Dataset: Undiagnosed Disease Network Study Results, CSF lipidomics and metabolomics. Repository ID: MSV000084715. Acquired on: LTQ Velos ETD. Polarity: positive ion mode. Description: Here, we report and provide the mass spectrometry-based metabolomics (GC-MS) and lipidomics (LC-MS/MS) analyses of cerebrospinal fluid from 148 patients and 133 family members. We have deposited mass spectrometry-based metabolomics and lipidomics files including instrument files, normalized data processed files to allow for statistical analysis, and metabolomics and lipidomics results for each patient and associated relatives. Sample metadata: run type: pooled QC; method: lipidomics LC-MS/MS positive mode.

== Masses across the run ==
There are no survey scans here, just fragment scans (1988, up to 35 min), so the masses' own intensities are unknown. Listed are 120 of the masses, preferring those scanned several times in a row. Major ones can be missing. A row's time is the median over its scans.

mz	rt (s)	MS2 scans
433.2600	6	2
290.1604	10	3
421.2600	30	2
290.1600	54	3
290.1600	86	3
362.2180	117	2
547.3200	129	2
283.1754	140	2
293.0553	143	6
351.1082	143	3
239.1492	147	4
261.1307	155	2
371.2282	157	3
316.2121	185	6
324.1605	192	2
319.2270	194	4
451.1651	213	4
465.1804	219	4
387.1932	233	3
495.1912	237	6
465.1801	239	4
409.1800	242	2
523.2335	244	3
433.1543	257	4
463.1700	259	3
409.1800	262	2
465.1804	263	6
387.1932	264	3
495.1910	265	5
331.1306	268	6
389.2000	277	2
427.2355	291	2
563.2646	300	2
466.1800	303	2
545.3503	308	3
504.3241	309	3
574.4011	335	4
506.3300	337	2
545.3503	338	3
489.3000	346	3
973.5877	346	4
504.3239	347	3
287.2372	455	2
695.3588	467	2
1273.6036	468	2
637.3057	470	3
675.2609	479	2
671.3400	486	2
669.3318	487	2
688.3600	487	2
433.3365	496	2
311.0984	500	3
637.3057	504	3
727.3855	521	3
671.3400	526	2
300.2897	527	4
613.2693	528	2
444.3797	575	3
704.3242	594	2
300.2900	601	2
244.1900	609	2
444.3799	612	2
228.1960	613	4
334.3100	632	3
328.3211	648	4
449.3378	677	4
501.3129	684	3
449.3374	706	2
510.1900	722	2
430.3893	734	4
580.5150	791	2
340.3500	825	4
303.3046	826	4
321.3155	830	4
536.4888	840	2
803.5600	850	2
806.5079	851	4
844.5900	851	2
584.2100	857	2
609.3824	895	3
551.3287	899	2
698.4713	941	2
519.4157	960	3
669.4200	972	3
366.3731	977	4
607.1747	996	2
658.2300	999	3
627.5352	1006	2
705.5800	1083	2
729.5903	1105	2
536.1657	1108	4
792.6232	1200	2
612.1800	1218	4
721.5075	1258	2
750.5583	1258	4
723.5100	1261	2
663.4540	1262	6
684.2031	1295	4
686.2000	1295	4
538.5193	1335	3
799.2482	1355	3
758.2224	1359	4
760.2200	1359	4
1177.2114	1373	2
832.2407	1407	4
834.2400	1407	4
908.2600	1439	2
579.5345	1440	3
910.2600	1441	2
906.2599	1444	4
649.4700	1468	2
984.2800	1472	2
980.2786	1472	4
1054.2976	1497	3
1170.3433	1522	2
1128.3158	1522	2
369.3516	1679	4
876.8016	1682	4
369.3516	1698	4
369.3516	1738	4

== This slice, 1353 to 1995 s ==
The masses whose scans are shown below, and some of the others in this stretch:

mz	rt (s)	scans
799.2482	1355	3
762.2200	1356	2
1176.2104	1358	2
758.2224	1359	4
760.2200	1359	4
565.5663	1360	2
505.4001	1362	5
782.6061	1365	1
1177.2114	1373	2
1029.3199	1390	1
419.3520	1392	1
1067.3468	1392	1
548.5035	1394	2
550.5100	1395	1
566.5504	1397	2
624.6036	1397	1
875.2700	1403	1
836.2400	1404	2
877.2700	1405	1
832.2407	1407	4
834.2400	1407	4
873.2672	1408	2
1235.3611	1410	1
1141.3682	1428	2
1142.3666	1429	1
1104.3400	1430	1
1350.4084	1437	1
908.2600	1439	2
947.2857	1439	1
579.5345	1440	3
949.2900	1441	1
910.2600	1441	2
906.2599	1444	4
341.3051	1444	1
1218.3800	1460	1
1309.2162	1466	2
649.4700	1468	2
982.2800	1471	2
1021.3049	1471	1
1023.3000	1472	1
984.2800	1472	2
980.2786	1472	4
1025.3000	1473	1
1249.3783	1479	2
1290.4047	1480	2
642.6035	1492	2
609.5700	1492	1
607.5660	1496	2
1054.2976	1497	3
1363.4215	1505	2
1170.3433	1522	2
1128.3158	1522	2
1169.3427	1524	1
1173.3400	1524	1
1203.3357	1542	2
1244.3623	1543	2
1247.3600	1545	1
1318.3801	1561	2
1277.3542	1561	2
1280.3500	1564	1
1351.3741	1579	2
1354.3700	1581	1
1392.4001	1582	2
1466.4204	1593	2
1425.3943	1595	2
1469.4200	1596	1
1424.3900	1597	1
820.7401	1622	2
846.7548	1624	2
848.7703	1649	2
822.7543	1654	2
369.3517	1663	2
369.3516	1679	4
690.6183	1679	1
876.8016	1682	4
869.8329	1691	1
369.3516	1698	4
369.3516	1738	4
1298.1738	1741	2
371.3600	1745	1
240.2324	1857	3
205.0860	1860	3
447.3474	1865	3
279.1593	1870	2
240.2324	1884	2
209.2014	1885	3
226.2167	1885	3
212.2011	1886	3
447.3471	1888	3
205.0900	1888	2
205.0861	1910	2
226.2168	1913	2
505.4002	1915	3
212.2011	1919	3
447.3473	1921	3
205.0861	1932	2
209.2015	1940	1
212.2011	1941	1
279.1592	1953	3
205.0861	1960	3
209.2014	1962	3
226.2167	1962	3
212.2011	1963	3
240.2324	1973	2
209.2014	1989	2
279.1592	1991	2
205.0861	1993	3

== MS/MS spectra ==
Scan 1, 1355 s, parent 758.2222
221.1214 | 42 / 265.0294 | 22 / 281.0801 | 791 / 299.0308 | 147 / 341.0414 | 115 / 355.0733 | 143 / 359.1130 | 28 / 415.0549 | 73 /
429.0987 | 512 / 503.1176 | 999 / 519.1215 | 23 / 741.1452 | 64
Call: Likely siloxane background ion. A better scan would help confirm this.

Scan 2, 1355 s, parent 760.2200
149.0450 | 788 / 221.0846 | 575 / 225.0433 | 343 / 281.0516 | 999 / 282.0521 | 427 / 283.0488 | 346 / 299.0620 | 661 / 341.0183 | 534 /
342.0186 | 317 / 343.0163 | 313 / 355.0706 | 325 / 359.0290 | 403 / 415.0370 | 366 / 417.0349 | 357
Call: By mass alone: 149.0450 C5H9O5+. No confident formula. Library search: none.

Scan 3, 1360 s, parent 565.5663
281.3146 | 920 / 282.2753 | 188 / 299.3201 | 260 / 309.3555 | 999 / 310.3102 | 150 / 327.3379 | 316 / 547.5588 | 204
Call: Composition C36H73N2O2+; not identified further. A better scan would help confirm this. Some main peaks are unassigned, so the spectrum may be mixed.

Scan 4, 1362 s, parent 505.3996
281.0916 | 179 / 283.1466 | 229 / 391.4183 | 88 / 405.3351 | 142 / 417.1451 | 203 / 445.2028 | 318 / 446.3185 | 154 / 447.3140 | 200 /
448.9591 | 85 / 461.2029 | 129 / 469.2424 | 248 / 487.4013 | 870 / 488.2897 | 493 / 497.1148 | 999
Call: Ion formula probably C30H53N2O4+. A better scan would help confirm this.

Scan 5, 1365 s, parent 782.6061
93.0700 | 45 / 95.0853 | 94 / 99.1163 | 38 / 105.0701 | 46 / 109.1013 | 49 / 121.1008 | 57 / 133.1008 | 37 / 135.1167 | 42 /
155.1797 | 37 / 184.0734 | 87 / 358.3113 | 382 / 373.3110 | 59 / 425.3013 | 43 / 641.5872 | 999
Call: Composition C45H85NO7P+; not identified further. Class: Glycerophospholipids.
Assigned peaks: 93.0700 C7H9+; 95.0853 C7H11+; 105.0701 C8H9+; 109.1013 C8H13+; 121.1008 C9H13+; 135.1167 C10H15+; 184.0734 C5H15NO4P+; 358.3113 C24H40NO+; 373.3110 C25H41O2+; 641.5872 C43H77O3+ (C2H8NO4P lost)

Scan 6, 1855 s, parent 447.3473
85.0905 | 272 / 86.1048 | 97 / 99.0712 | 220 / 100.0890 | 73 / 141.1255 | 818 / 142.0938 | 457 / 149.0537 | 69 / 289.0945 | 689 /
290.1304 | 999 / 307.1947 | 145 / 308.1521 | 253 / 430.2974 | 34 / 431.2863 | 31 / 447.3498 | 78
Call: Ion formula probably C28H47O4+. A better scan would help confirm this. Some main peaks are unassigned, so the spectrum may be mixed.

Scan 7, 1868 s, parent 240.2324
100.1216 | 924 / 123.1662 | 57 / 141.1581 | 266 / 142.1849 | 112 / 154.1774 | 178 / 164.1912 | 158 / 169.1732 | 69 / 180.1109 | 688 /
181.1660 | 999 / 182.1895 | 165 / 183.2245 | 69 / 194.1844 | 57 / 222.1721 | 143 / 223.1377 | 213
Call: Ion formula probably C15H30NO+. A better scan would help confirm this.

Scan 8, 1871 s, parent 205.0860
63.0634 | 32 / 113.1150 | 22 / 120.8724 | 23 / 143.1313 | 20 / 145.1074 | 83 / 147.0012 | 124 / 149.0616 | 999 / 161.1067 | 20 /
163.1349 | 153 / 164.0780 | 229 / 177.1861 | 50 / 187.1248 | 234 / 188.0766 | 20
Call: Ion formula probably C12H13O3+. A better scan would help confirm this. Some main peaks are unassigned, so the spectrum may be mixed.

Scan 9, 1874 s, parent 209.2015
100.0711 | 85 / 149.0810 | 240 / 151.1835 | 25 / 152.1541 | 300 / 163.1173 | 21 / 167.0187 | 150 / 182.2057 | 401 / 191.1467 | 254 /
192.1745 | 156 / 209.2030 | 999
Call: Ion formula probably C13H25N2+. A better scan would help confirm this.

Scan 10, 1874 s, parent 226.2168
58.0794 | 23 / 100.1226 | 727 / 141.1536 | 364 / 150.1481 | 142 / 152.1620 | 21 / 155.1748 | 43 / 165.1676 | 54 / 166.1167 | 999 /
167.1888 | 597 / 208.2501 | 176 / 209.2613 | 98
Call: Ion formula probably C14H28NO+. A better scan would help confirm this.

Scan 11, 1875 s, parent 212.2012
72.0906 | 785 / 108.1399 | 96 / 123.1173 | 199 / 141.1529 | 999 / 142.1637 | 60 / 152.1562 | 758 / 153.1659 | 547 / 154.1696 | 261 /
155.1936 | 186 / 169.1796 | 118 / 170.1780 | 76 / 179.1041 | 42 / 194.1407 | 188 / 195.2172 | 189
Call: Ion formula probably C13H26NO+. A better scan would help confirm this.

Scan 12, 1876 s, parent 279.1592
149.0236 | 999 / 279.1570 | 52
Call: Likely formula C16H22O4 ([M+H]+, ion C16H23O4+).
Assigned peaks: 149.0236 C8H5O3+ (C8H18O lost); 279.1570 C16H23O4+ precursor
Structure candidates for C16H22O4 [M+H]+, most likely first: Dibutyl phthalate, CCCCOC(=O)c1ccccc1C(=O)OCCCC 0.30; Octyl hydrogen phthalate, CCCCCCCCOC(=O)c1ccccc1C(=O)O 0.06; Diisobutyl phthalate, CC(C)COC(=O)c1ccccc1C(=O)OCC(C)C 0.05; something else 0.59

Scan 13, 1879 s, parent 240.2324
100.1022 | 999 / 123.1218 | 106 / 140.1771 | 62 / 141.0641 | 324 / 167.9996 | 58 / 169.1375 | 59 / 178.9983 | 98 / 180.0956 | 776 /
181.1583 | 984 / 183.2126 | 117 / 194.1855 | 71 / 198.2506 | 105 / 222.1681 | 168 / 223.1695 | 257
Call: Ion formula probably C15H30NO+. A better scan would help confirm this.

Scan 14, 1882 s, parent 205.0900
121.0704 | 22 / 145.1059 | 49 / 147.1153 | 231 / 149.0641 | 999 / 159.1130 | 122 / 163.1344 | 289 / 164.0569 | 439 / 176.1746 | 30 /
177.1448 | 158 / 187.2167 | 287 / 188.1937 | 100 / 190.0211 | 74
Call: By mass alone: 159.1130 C7H15N2O2+. No confident formula. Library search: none.

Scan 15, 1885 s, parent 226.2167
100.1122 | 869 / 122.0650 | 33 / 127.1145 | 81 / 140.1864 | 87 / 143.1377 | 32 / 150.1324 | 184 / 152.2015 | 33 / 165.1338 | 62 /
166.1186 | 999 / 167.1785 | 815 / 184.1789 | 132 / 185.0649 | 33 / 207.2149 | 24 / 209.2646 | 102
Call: Ion formula probably C14H28NO+. A better scan would help confirm this.

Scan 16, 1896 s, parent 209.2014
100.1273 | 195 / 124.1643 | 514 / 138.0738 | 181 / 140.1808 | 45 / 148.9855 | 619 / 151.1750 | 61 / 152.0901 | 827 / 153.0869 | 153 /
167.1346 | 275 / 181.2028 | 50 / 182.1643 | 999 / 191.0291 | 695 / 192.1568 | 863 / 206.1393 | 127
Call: Ion formula probably C13H25N2+. A better scan would help confirm this.

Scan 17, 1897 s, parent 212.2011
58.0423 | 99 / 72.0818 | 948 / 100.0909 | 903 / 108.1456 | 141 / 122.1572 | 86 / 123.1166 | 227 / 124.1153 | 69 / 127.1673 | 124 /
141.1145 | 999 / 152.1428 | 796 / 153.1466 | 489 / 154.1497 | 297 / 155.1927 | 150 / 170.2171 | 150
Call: By mass alone: 123.1166 C9H15+. No confident formula. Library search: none.

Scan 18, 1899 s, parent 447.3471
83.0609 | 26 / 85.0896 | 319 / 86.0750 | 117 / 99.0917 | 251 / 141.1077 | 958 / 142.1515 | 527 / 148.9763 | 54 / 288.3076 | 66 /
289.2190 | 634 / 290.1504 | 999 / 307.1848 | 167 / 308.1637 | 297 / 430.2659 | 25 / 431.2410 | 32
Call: Ion formula probably C28H47O4+. A better scan would help confirm this. Some main peaks are unassigned, so the spectrum may be mixed.

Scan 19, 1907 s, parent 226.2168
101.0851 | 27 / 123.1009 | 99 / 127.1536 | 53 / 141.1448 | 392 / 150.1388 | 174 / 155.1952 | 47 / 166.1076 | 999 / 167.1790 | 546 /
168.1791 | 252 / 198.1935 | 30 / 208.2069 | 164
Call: Mass differences fit H2O to 208.2069. No confident formula. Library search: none.

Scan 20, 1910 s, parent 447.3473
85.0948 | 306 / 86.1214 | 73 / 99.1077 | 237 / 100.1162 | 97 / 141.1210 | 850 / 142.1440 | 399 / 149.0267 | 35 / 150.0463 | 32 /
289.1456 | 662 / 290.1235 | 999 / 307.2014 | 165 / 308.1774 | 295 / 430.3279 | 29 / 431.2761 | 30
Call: Ion formula probably C28H47O4+. A better scan would help confirm this. Some main peaks are unassigned, so the spectrum may be mixed.

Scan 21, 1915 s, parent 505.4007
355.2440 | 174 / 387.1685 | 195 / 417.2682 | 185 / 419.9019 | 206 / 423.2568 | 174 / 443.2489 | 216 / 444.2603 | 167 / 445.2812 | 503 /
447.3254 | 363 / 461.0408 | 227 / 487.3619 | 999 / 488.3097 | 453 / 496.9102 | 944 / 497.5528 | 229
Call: Ion formula probably C30H53N2O4+. A better scan would help confirm this.

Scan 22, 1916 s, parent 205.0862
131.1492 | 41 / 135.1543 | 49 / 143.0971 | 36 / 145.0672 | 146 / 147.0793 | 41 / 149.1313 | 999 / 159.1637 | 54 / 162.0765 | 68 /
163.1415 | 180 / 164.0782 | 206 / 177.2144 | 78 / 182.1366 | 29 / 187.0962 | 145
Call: Composition C12H13O3+; not identified further. A better scan would help confirm this. Some main peaks are unassigned, so the spectrum may be mixed.

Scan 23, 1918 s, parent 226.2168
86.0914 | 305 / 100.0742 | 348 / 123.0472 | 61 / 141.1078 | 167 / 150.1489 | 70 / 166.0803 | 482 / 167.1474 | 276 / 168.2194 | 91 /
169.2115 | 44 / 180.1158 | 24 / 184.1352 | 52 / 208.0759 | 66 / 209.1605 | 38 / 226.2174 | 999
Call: Ion formula probably C14H28NO+. A better scan would help confirm this.

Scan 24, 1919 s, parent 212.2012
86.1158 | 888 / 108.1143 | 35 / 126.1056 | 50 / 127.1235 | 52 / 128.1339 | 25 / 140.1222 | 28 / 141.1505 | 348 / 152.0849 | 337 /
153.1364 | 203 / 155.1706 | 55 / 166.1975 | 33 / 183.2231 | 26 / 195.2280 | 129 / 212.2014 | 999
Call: Ion formula probably C13H26NO+. A better scan would help confirm this.

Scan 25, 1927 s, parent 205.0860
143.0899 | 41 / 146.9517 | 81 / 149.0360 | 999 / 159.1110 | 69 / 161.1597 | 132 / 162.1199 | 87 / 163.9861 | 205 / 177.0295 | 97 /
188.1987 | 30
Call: Ion formula probably C12H13O3+. A better scan would help confirm this. Some main peaks are unassigned, so the spectrum may be mixed.

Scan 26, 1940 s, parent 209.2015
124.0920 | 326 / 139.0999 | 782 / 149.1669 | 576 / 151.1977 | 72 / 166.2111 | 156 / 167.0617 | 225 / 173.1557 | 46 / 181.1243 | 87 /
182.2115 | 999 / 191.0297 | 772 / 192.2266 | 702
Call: Ion formula probably C13H25N2+. A better scan would help confirm this.

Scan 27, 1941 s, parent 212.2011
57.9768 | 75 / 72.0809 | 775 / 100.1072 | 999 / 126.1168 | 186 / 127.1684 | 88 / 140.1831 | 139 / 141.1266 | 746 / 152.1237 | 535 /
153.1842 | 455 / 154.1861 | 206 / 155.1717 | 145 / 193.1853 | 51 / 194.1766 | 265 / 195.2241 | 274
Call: Ion formula probably C13H26NO+. A better scan would help confirm this.

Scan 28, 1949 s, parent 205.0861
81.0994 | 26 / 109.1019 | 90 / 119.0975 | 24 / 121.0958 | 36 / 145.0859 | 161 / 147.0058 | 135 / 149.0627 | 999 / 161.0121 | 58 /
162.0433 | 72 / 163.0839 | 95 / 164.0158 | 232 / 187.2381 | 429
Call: Ion formula probably C12H13O3+. A better scan would help confirm this. Some main peaks are unassigned, so the spectrum may be mixed.

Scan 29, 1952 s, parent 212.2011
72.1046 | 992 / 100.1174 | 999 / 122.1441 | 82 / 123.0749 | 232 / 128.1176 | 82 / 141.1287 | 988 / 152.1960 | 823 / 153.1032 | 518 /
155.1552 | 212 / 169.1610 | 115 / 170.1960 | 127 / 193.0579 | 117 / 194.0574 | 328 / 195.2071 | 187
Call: Ion formula probably C13H26NO+. A better scan would help confirm this.

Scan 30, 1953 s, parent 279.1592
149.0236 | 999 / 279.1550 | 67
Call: Likely formula C16H22O4 ([M+H]+, ion C16H23O4+).
Assigned peaks: 149.0236 C8H5O3+ (C8H18O lost)
Structure candidates for C16H22O4 [M+H]+, most likely first: Dibutyl phthalate, CCCCOC(=O)c1ccccc1C(=O)OCCCC 0.30; Octyl hydrogen phthalate, CCCCCCCCOC(=O)c1ccccc1C(=O)O 0.04; Diisobutyl phthalate, CC(C)COC(=O)c1ccccc1C(=O)OCC(C)C 0.04; something else 0.62

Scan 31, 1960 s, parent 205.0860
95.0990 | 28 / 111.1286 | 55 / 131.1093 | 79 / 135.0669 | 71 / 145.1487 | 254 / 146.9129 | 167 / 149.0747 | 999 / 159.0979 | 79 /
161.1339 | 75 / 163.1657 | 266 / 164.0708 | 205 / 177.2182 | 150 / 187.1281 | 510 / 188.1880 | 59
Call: Ion formula probably C12H13O3+. A better scan would help confirm this. Some main peaks are unassigned, so the spectrum may be mixed.

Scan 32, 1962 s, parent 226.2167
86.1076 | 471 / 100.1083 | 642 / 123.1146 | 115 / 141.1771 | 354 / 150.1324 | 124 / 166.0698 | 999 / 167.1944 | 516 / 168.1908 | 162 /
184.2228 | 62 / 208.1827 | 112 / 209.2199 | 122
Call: Ion formula probably C14H28NO+. A better scan would help confirm this.

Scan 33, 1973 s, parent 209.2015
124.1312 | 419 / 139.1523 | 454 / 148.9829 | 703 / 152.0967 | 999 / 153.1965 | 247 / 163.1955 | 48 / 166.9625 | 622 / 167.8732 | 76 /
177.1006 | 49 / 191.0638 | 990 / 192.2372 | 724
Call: Composition C13H25N2+; not identified further. A better scan would help confirm this.

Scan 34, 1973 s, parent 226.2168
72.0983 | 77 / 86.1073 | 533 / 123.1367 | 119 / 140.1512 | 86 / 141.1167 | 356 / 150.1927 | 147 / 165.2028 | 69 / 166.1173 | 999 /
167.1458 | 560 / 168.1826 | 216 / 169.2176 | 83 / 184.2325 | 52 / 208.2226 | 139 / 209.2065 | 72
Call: Ion formula probably C14H28NO+. A better scan would help confirm this.

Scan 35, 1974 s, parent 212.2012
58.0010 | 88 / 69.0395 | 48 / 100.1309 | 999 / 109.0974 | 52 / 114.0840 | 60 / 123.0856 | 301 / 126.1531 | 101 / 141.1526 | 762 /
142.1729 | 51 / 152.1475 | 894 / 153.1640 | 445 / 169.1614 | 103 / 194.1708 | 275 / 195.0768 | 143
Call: Ion formula probably C13H26NO+. A better scan would help confirm this.

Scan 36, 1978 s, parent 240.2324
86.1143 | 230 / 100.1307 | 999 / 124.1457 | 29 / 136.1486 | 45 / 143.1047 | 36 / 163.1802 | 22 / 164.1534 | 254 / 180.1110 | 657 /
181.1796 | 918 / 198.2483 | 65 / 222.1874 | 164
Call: Ion formula probably C15H30NO+. A better scan would help confirm this.

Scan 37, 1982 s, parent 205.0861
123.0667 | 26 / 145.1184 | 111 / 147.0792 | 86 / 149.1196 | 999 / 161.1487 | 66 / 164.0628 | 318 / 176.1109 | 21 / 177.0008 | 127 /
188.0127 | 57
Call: Ion formula probably C12H13O3+. A better scan would help confirm this. Some main peaks are unassigned, so the spectrum may be mixed.

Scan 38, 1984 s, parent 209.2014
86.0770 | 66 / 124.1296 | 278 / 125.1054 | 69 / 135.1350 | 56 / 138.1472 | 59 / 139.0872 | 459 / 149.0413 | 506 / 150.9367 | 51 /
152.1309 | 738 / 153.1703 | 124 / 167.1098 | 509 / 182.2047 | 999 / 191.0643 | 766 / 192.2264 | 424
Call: Composition C13H25N2+; not identified further. A better scan would help confirm this.

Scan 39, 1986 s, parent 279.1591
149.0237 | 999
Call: Likely formula C16H22O4 ([M+H]+, ion C16H23O4+).
Assigned peaks: 149.0237 C8H5O3+ (C8H18O lost)
Structure candidates for C16H22O4 [M+H]+, most likely first: Dibutyl phthalate, CCCCOC(=O)c1ccccc1C(=O)OCCCC 0.30; Octyl hydrogen phthalate, CCCCCCCCOC(=O)c1ccccc1C(=O)O 0.07; Diisobutyl phthalate, CC(C)COC(=O)c1ccccc1C(=O)OCC(C)C 0.05; something else 0.58

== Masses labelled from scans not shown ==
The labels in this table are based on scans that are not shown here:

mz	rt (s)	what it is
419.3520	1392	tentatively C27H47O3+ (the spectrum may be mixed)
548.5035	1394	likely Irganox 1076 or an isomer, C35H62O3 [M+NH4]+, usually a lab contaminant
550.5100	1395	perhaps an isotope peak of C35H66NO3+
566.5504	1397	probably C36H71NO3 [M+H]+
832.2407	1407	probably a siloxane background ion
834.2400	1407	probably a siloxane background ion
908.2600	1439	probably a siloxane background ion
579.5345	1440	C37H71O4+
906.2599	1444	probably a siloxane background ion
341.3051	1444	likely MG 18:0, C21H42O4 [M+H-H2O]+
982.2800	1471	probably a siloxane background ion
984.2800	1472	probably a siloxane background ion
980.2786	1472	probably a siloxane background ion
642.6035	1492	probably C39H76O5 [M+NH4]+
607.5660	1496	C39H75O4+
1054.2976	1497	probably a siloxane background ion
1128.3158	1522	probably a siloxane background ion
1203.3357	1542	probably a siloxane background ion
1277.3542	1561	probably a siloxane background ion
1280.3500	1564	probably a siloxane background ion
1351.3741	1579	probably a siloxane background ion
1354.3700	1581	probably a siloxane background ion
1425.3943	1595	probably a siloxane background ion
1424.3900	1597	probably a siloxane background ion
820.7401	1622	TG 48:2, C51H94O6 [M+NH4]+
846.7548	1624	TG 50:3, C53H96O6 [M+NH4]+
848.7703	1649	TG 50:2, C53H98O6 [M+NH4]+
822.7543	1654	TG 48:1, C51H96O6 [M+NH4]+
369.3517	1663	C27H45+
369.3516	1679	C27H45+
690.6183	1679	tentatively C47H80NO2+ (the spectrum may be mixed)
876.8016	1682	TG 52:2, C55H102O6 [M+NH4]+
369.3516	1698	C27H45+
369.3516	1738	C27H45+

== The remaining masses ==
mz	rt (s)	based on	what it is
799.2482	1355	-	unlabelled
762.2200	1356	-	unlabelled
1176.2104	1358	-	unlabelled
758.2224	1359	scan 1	probably a siloxane background ion
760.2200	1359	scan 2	unlabelled
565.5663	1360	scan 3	probably C36H73N2O2+ (the spectrum may be mixed)
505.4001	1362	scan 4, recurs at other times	tentatively C30H53N2O4+ (perhaps background, or a peak's tail)
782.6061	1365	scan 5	C45H85NO7P+
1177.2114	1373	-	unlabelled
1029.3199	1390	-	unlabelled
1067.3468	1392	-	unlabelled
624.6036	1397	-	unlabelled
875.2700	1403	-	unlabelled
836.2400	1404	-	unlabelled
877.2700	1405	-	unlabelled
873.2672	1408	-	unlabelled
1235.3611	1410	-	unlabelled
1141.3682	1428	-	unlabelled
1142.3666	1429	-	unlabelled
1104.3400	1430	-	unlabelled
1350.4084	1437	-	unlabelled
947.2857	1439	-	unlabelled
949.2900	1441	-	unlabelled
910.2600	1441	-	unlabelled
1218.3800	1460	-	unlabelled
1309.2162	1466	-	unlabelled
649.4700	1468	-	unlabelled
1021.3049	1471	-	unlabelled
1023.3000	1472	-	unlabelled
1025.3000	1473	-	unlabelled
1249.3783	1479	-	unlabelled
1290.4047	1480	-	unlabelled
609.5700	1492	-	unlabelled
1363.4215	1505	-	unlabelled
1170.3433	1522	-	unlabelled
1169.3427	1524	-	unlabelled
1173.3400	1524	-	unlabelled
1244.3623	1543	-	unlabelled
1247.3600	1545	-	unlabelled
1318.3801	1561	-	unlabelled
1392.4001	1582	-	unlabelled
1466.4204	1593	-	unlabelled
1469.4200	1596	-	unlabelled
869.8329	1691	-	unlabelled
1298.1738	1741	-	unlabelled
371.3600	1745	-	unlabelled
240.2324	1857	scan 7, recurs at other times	tentatively C15H30NO+ (perhaps background, or a peak's tail)
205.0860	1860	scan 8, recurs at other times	tentatively C12H13O3+ (the spectrum may be mixed) (perhaps background, or a peak's tail)
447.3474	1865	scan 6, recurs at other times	tentatively C28H47O4+ (the spectrum may be mixed) (perhaps background, or a peak's tail)
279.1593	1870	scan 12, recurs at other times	probably C16H22O4 [M+H]+ (perhaps background, or a peak's tail)
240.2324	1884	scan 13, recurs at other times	tentatively C15H30NO+ (perhaps background, or a peak's tail)
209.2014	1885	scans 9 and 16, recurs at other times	tentatively C13H25N2+ (perhaps background, or a peak's tail)
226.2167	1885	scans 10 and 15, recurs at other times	tentatively C14H28NO+ (perhaps background, or a peak's tail)
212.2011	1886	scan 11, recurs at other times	tentatively C13H26NO+ (perhaps background, or a peak's tail)
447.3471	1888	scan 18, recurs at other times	tentatively C28H47O4+ (the spectrum may be mixed) (perhaps background, or a peak's tail)
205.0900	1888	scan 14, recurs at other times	unlabelled (perhaps background, or a peak's tail)
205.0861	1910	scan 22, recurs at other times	probably C12H13O3+ (the spectrum may be mixed) (perhaps background, or a peak's tail)
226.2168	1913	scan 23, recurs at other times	tentatively C14H28NO+ (perhaps background, or a peak's tail)
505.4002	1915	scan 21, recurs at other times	tentatively C30H53N2O4+ (perhaps background, or a peak's tail)
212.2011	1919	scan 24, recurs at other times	tentatively C13H26NO+ (perhaps background, or a peak's tail)
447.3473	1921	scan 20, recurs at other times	tentatively C28H47O4+ (the spectrum may be mixed) (perhaps background, or a peak's tail)
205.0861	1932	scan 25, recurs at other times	tentatively C12H13O3+ (the spectrum may be mixed) (perhaps background, or a peak's tail)
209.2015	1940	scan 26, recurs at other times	tentatively C13H25N2+ (perhaps background, or a peak's tail)
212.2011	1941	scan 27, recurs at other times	tentatively C13H26NO+ (perhaps background, or a peak's tail)
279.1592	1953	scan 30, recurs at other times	probably C16H22O4 [M+H]+ (perhaps background, or a peak's tail)
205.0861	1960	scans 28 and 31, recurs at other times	tentatively C12H13O3+ (the spectrum may be mixed) (perhaps background, or a peak's tail)
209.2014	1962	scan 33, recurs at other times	probably C13H25N2+ (perhaps background, or a peak's tail)
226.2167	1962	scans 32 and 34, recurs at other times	tentatively C14H28NO+ (perhaps background, or a peak's tail)
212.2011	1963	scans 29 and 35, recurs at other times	tentatively C13H26NO+ (perhaps background, or a peak's tail)
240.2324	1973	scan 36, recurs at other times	tentatively C15H30NO+ (perhaps background, or a peak's tail)
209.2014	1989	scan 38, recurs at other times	probably C13H25N2+ (perhaps background, or a peak's tail)
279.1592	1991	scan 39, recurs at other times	probably C16H22O4 [M+H]+ (perhaps background, or a peak's tail)
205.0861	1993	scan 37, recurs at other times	tentatively C12H13O3+ (the spectrum may be mixed) (perhaps background, or a peak's tail)